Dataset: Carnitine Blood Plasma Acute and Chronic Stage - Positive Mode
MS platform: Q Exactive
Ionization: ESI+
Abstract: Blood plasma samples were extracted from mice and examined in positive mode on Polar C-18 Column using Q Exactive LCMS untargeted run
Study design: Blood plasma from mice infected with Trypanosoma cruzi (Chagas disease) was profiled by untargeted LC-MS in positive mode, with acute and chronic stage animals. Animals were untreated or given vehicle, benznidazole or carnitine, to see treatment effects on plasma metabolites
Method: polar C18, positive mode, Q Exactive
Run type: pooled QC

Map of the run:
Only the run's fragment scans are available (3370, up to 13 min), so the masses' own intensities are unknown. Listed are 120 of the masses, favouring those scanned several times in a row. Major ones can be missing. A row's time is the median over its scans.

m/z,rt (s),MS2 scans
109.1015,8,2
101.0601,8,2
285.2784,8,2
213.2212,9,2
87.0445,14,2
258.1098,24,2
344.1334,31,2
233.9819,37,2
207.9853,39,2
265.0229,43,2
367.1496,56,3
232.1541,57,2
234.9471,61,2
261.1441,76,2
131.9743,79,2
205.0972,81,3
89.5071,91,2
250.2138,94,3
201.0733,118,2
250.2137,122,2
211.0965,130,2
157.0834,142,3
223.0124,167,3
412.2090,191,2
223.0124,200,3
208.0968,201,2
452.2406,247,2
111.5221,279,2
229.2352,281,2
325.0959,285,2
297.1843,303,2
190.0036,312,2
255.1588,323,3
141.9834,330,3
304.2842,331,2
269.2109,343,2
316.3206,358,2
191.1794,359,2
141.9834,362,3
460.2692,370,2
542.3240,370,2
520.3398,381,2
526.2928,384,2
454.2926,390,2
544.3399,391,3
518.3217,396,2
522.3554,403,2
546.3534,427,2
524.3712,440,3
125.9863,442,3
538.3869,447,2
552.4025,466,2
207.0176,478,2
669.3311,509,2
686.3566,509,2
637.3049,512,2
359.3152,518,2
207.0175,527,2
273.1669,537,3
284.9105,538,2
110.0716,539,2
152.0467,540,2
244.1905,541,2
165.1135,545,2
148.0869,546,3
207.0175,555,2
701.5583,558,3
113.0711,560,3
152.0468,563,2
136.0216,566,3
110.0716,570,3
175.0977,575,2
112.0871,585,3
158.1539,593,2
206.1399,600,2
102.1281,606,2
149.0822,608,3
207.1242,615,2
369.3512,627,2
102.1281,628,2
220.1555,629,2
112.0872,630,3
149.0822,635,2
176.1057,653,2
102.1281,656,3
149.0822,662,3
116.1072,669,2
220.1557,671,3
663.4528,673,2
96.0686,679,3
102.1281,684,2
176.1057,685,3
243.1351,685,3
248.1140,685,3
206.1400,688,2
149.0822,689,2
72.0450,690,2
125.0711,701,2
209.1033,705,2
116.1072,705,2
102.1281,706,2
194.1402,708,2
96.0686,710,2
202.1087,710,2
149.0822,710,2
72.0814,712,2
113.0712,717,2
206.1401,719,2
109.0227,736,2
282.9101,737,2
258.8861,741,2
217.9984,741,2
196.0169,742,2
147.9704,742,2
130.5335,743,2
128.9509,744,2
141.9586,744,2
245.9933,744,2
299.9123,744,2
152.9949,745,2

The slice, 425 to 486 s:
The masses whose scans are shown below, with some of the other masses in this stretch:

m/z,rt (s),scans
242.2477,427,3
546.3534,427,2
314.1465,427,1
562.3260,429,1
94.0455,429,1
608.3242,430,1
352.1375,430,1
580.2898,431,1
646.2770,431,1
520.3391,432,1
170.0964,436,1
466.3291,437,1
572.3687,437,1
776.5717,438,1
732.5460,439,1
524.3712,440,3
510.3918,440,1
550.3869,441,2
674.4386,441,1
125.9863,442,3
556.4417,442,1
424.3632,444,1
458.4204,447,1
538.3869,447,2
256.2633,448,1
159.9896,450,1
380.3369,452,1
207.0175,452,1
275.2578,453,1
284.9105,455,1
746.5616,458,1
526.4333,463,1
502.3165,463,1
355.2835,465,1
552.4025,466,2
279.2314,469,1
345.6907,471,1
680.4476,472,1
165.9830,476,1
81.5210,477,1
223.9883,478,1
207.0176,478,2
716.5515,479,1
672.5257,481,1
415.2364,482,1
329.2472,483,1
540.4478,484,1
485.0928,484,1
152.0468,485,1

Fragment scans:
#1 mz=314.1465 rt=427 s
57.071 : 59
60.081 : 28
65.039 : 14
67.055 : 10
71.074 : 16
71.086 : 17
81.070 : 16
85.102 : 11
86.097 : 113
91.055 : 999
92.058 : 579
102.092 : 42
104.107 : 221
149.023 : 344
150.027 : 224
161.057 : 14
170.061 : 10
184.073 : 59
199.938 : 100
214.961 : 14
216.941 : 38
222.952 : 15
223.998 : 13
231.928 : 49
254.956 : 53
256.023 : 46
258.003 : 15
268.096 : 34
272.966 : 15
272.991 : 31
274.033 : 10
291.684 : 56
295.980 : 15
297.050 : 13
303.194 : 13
Fragments with one fitting formula: 104.107 C5H14NO+, 91.055 C7H7+, 86.097 C5H12N+, 57.071 C4H9+. Possible markers: 104.107 (choline), 91.055 (benzyl or tropylium).

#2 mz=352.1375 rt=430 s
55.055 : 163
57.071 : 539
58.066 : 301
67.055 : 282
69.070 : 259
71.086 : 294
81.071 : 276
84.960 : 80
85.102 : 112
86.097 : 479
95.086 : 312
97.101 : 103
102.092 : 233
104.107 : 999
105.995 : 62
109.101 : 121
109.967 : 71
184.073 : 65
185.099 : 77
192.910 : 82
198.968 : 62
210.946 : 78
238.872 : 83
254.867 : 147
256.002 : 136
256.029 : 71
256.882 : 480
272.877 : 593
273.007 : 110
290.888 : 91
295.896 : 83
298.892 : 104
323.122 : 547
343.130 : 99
Fragments with one fitting formula: 109.101 C8H13+, 104.107 C5H14NO+, 102.092 C5H12NO+, 97.101 C7H13+, 95.086 C7H11+, 86.097 C5H12N+, 85.102 C6H13+, 81.071 C6H9+, 71.086 C5H11+, 69.070 C5H9+, 67.055 C5H7+, 58.066 C3H8N+, 57.071 C4H9+, 55.055 C4H7+. Possible markers: 104.107 (choline).

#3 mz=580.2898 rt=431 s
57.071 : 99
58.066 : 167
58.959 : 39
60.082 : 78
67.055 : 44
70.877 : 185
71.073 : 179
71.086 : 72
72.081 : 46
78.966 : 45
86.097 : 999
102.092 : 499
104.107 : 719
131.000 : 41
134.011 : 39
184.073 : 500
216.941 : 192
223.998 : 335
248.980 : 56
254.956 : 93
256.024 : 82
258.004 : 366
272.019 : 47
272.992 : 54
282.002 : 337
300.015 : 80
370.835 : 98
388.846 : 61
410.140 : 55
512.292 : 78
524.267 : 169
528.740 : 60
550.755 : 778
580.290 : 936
Fragments with one fitting formula: 104.107 C5H14NO+, 102.092 C5H12NO+, 86.097 C5H12N+, 71.086 C5H11+, 60.082 C3H10N+, 58.066 C3H8N+, 57.071 C4H9+. Possible markers: 104.107 (choline).

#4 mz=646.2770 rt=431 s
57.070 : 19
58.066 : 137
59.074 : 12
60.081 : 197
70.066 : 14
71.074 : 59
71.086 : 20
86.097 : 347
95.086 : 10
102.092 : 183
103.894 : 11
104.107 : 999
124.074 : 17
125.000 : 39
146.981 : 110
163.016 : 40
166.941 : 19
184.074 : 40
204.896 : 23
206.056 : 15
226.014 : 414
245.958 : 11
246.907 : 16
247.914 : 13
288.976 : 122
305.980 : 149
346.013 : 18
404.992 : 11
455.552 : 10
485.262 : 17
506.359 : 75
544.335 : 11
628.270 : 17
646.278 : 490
Candidate ion formulas, none certain: C30H45N3NaO9S+ 0.29. Fragments with one fitting formula: 104.107 C5H14NO+, 102.092 C5H12NO+, 86.097 C5H12N+, 60.081 C3H10N+, 58.066 C3H8N+. Possible markers: 104.107 (choline).

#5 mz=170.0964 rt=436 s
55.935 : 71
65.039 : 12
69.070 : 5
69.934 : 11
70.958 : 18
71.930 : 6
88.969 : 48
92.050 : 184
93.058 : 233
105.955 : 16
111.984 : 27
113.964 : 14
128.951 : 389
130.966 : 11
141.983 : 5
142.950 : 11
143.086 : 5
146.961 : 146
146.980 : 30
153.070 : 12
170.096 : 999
Ion formula C12H12N+; adduct and structure open.

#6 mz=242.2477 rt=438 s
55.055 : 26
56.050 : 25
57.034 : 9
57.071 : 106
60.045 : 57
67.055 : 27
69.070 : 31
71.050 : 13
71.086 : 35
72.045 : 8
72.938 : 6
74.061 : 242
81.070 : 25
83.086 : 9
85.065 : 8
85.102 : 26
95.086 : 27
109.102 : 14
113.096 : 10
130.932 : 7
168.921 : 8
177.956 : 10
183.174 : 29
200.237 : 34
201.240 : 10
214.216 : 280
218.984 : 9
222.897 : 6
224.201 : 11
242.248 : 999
C15H32NO+; most likely C15H31NO as [M+H]+. No structure assigned.
Annotated peaks:
- 55.055 C4H7+
- 56.050 C3H6N+
- 57.071 C4H9+
- 60.045 C2H6NO+
- 67.055 C5H7+
- 69.070 C5H9+
- 71.050 C4H7O+
- 71.086 C5H11+
- 74.061 C3H8NO+
- 81.070 C6H9+
- 85.102 C6H13+
- 95.086 C7H11+
- 109.102 C8H13+
- 183.174 C12H23O+ (loss of C3H9N)
- 200.237 C13H30N+ (loss of C2H2O)
- 214.216 C13H28NO+ (loss of C2H4)
- 242.248 C15H32NO+ (precursor)

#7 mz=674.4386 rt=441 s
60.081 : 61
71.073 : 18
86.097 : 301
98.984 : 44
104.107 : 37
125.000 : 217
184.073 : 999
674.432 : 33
Ion formula probably C35H65NO9P+.
Annotated peaks:
- 60.081 C3H10N+
- 86.097 C5H12N+
- 98.984 H4O4P+
- 125.000 C2H6O4P+
- 184.073 C5H15NO4P+

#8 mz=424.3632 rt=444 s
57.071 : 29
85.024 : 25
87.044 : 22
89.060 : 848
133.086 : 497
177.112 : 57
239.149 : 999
Likely Laureth-5, CCCCCCCCCCCCOCCOCCOCCOCCOCCO or a close isomer (C22H46O6, [M+NH4]+).
Annotated peaks:
- 239.149 C10H23O6+
Ranked candidates for C22H46O6 [M+NH4]+:
- Laureth-5, CCCCCCCCCCCCOCCOCCOCCOCCOCCO (0.48)
- CCCCCCCCCCC(C)OCCOCCOCCOCCOCCO (0.17)
- CCCCCCCCCC(CC)OCCOCCOCCOCCOCCO (0.09)
- CCCCCCCC(CCCC)OCCOCCOCCOCCOCCO (0.04)
- other (0.22)

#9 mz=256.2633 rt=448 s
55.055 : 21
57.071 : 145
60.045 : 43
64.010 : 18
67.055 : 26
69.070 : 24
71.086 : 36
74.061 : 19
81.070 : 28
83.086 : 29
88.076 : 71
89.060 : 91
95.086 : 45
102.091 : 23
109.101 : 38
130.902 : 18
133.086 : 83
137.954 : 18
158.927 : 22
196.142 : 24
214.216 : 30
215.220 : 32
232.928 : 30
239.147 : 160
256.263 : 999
[M+H]+ of C16H33NO; a weak lead is Palmitamide, CCCCCCCCCCCCCCCC(N)=O or something close to it.
Annotated peaks:
- 55.055 C4H7+
- 57.071 C4H9+
- 60.045 C2H6NO+
- 67.055 C5H7+
- 69.070 C5H9+
- 71.086 C5H11+
- 74.061 C3H8NO+
- 81.070 C6H9+
- 83.086 C6H11+
- 88.076 C4H10NO+
- 95.086 C7H11+
- 102.091 C5H12NO+
- 109.101 C8H13+
- 256.263 C16H34NO+ (precursor)

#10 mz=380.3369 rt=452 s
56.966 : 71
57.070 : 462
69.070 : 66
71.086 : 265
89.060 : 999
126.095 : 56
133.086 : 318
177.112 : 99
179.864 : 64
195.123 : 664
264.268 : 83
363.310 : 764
Likely 3,6,9,12-Tetraoxatetracosan-1-ol, CCCCCCCCCCCCOCCOCCOCCOCCO or a close isomer (C20H42O5, [M+NH4]+).
Annotated peaks:
- 57.070 C4H9+
- 69.070 C5H9+
- 71.086 C5H11+
- 195.123 C8H19O5+
- 264.268 C18H34N+
- 363.310 C20H43O5+ (loss of NH3)

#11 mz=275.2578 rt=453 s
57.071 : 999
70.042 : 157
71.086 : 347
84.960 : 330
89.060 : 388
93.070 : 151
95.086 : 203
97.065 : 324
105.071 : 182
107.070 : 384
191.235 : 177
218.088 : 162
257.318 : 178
[M+H]+ of C16H34O3; a weak lead is 2-(2-dodecoxyethoxy)ethanol, CCCCCCCCCCCCOCCOCCO or something close to it. Likely class: Organooxygen compounds.
Annotated peaks:
- 57.071 C4H9+
- 71.086 C5H11+
- 93.070 C7H9+
- 95.086 C7H11+
- 97.065 C6H9O+
- 107.070 C4H11O3+

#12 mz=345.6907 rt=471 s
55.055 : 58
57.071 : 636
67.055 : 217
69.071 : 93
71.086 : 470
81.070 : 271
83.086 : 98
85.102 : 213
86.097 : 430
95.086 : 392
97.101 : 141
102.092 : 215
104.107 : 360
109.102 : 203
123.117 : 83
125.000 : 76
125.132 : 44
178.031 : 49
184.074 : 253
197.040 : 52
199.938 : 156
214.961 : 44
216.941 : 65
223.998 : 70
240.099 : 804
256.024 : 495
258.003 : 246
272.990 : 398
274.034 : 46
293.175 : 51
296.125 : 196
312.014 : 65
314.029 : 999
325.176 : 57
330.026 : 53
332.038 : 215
Fragments with one fitting formula: 123.117 C9H15+, 109.102 C8H13+, 104.107 C5H14NO+, 102.092 C5H12NO+, 97.101 C7H13+, 95.086 C7H11+, 86.097 C5H12N+, 85.102 C6H13+, 83.086 C6H11+, 81.070 C6H9+, 71.086 C5H11+, 69.071 C5H9+, 67.055 C5H7+, 57.071 C4H9+, 55.055 C4H7+. Possible markers: 104.107 (choline).

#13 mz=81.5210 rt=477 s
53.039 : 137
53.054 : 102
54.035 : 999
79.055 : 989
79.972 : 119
No confident match or formula.

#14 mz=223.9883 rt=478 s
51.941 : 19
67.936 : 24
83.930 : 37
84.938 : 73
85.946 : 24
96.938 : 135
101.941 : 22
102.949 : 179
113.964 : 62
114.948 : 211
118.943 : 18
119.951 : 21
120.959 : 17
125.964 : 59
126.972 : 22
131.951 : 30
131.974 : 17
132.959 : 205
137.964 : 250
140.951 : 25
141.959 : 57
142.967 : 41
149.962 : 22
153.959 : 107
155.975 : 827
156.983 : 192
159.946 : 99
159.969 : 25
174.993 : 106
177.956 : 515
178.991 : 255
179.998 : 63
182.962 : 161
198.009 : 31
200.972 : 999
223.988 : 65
Likely inorganic or metal-containing ion.

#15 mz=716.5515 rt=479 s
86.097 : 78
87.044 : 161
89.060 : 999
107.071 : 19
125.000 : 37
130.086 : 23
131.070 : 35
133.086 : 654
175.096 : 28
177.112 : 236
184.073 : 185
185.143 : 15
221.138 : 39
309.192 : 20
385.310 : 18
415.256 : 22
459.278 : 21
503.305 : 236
C36H78NO12+; most likely C36H74O12 as [M+NH4]+. No structure assigned.
Annotated peaks:
- 87.044 C4H7O2+
- 89.060 C4H9O2+
- 133.086 C6H13O3+
- 177.112 C8H17O4+
- 503.305 C22H47O12+
Ranked candidates for C36H74O12 [M+NH4]+:
- CCCCCCCCCCCCCCOCCOCCOCCOCCOCCOCCOCCOCCOCCOCCOCCO (0.46)
- other (0.54)

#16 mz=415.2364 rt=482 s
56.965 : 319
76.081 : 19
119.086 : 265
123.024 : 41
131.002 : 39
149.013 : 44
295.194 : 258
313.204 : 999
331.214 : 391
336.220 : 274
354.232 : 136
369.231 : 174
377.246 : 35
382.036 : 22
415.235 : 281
Neutral losses: CH2O2 to 369.231. Fragments with one fitting formula: 119.086 C9H11+.

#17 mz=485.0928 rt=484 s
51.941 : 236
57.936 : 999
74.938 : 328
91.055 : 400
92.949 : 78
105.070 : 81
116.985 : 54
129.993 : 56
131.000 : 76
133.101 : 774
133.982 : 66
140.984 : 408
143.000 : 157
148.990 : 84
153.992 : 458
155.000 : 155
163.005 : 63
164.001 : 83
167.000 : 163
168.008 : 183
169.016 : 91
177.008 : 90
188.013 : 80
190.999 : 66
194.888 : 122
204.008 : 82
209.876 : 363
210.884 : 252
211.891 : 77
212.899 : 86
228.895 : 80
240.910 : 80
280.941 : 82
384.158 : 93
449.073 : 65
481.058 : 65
Fragments with one fitting formula: 133.101 C10H13+, 105.070 C8H9+, 91.055 C7H7+. Possible markers: 91.055 (benzyl or tropylium).

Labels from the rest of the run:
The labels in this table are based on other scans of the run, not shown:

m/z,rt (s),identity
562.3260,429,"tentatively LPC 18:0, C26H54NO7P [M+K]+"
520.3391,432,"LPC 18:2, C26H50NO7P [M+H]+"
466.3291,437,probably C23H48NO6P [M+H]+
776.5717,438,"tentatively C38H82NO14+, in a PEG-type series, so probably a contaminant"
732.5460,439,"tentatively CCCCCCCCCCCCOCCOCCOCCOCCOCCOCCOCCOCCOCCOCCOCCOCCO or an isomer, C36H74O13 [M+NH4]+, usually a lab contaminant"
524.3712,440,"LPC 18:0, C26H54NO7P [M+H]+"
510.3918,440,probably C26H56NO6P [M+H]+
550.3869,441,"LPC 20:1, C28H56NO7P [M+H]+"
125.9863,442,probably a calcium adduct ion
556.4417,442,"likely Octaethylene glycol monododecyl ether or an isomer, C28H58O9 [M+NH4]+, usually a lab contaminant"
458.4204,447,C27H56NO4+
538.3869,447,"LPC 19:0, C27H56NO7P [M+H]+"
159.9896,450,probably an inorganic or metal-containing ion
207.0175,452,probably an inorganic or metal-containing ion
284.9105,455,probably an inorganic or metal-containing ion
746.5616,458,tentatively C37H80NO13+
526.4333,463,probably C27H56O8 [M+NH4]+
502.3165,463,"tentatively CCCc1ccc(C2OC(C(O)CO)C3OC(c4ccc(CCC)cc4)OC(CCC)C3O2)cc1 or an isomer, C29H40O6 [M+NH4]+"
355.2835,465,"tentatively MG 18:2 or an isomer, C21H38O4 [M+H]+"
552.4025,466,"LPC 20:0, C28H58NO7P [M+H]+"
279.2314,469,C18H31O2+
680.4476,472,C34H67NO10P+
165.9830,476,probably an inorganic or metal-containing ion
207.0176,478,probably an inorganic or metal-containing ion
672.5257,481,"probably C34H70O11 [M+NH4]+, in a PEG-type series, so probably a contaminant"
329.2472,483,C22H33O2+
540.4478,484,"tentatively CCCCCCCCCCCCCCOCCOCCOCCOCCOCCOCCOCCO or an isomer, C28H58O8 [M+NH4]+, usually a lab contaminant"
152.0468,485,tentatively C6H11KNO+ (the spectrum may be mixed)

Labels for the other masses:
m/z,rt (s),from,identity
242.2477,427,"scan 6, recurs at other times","probably C15H31NO [M+H]+ (perhaps background, or a peak's tail)"
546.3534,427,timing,probably [M+Na]+ of the molecule that gives 562.3260 (tentatively LPC 18:0)
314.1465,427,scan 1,unknown
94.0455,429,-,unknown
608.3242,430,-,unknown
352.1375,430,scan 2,unknown
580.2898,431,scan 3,unknown
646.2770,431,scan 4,unknown
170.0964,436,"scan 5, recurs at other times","probably C12H12N+ (perhaps background, or a peak's tail)"
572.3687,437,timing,probably [M+Na]+ of the molecule that gives 550.3869 (LPC 20:1)
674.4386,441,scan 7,tentatively C35H65NO9P+
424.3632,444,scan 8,"likely Laureth-5 or an isomer, C22H46O6 [M+NH4]+, usually a lab contaminant"
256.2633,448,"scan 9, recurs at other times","tentatively Palmitamide or an isomer, C16H33NO [M+H]+, usually a lab contaminant (perhaps background, or a peak's tail)"
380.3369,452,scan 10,"likely 3,6,9,12-Tetraoxatetracosan-1-ol or an isomer, C20H42O5 [M+NH4]+, usually a lab contaminant"
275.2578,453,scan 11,"tentatively 2-(2-dodecoxyethoxy)ethanol or an isomer, C16H34O3 [M+H]+, usually a lab contaminant"
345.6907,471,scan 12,unknown
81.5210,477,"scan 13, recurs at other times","unknown (perhaps background, or a peak's tail)"
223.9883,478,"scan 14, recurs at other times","probably an inorganic or metal-containing ion (perhaps background, or a peak's tail)"
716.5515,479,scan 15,"probably C36H74O12 [M+NH4]+, in a PEG-type series, so probably a contaminant"
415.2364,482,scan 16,unknown
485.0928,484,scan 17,unknown

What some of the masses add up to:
- At 429 s, 2 masses probably come from one molecule, tentatively LPC 18:0 (C26H54NO7P): 562.3260 [M+K]+ and 546.3534 [M+Na]+.
- At 441 s, 2 masses probably come from one molecule, LPC 20:1 (C28H56NO7P): 550.3869 [M+H]+ and 572.3687 [M+Na]+.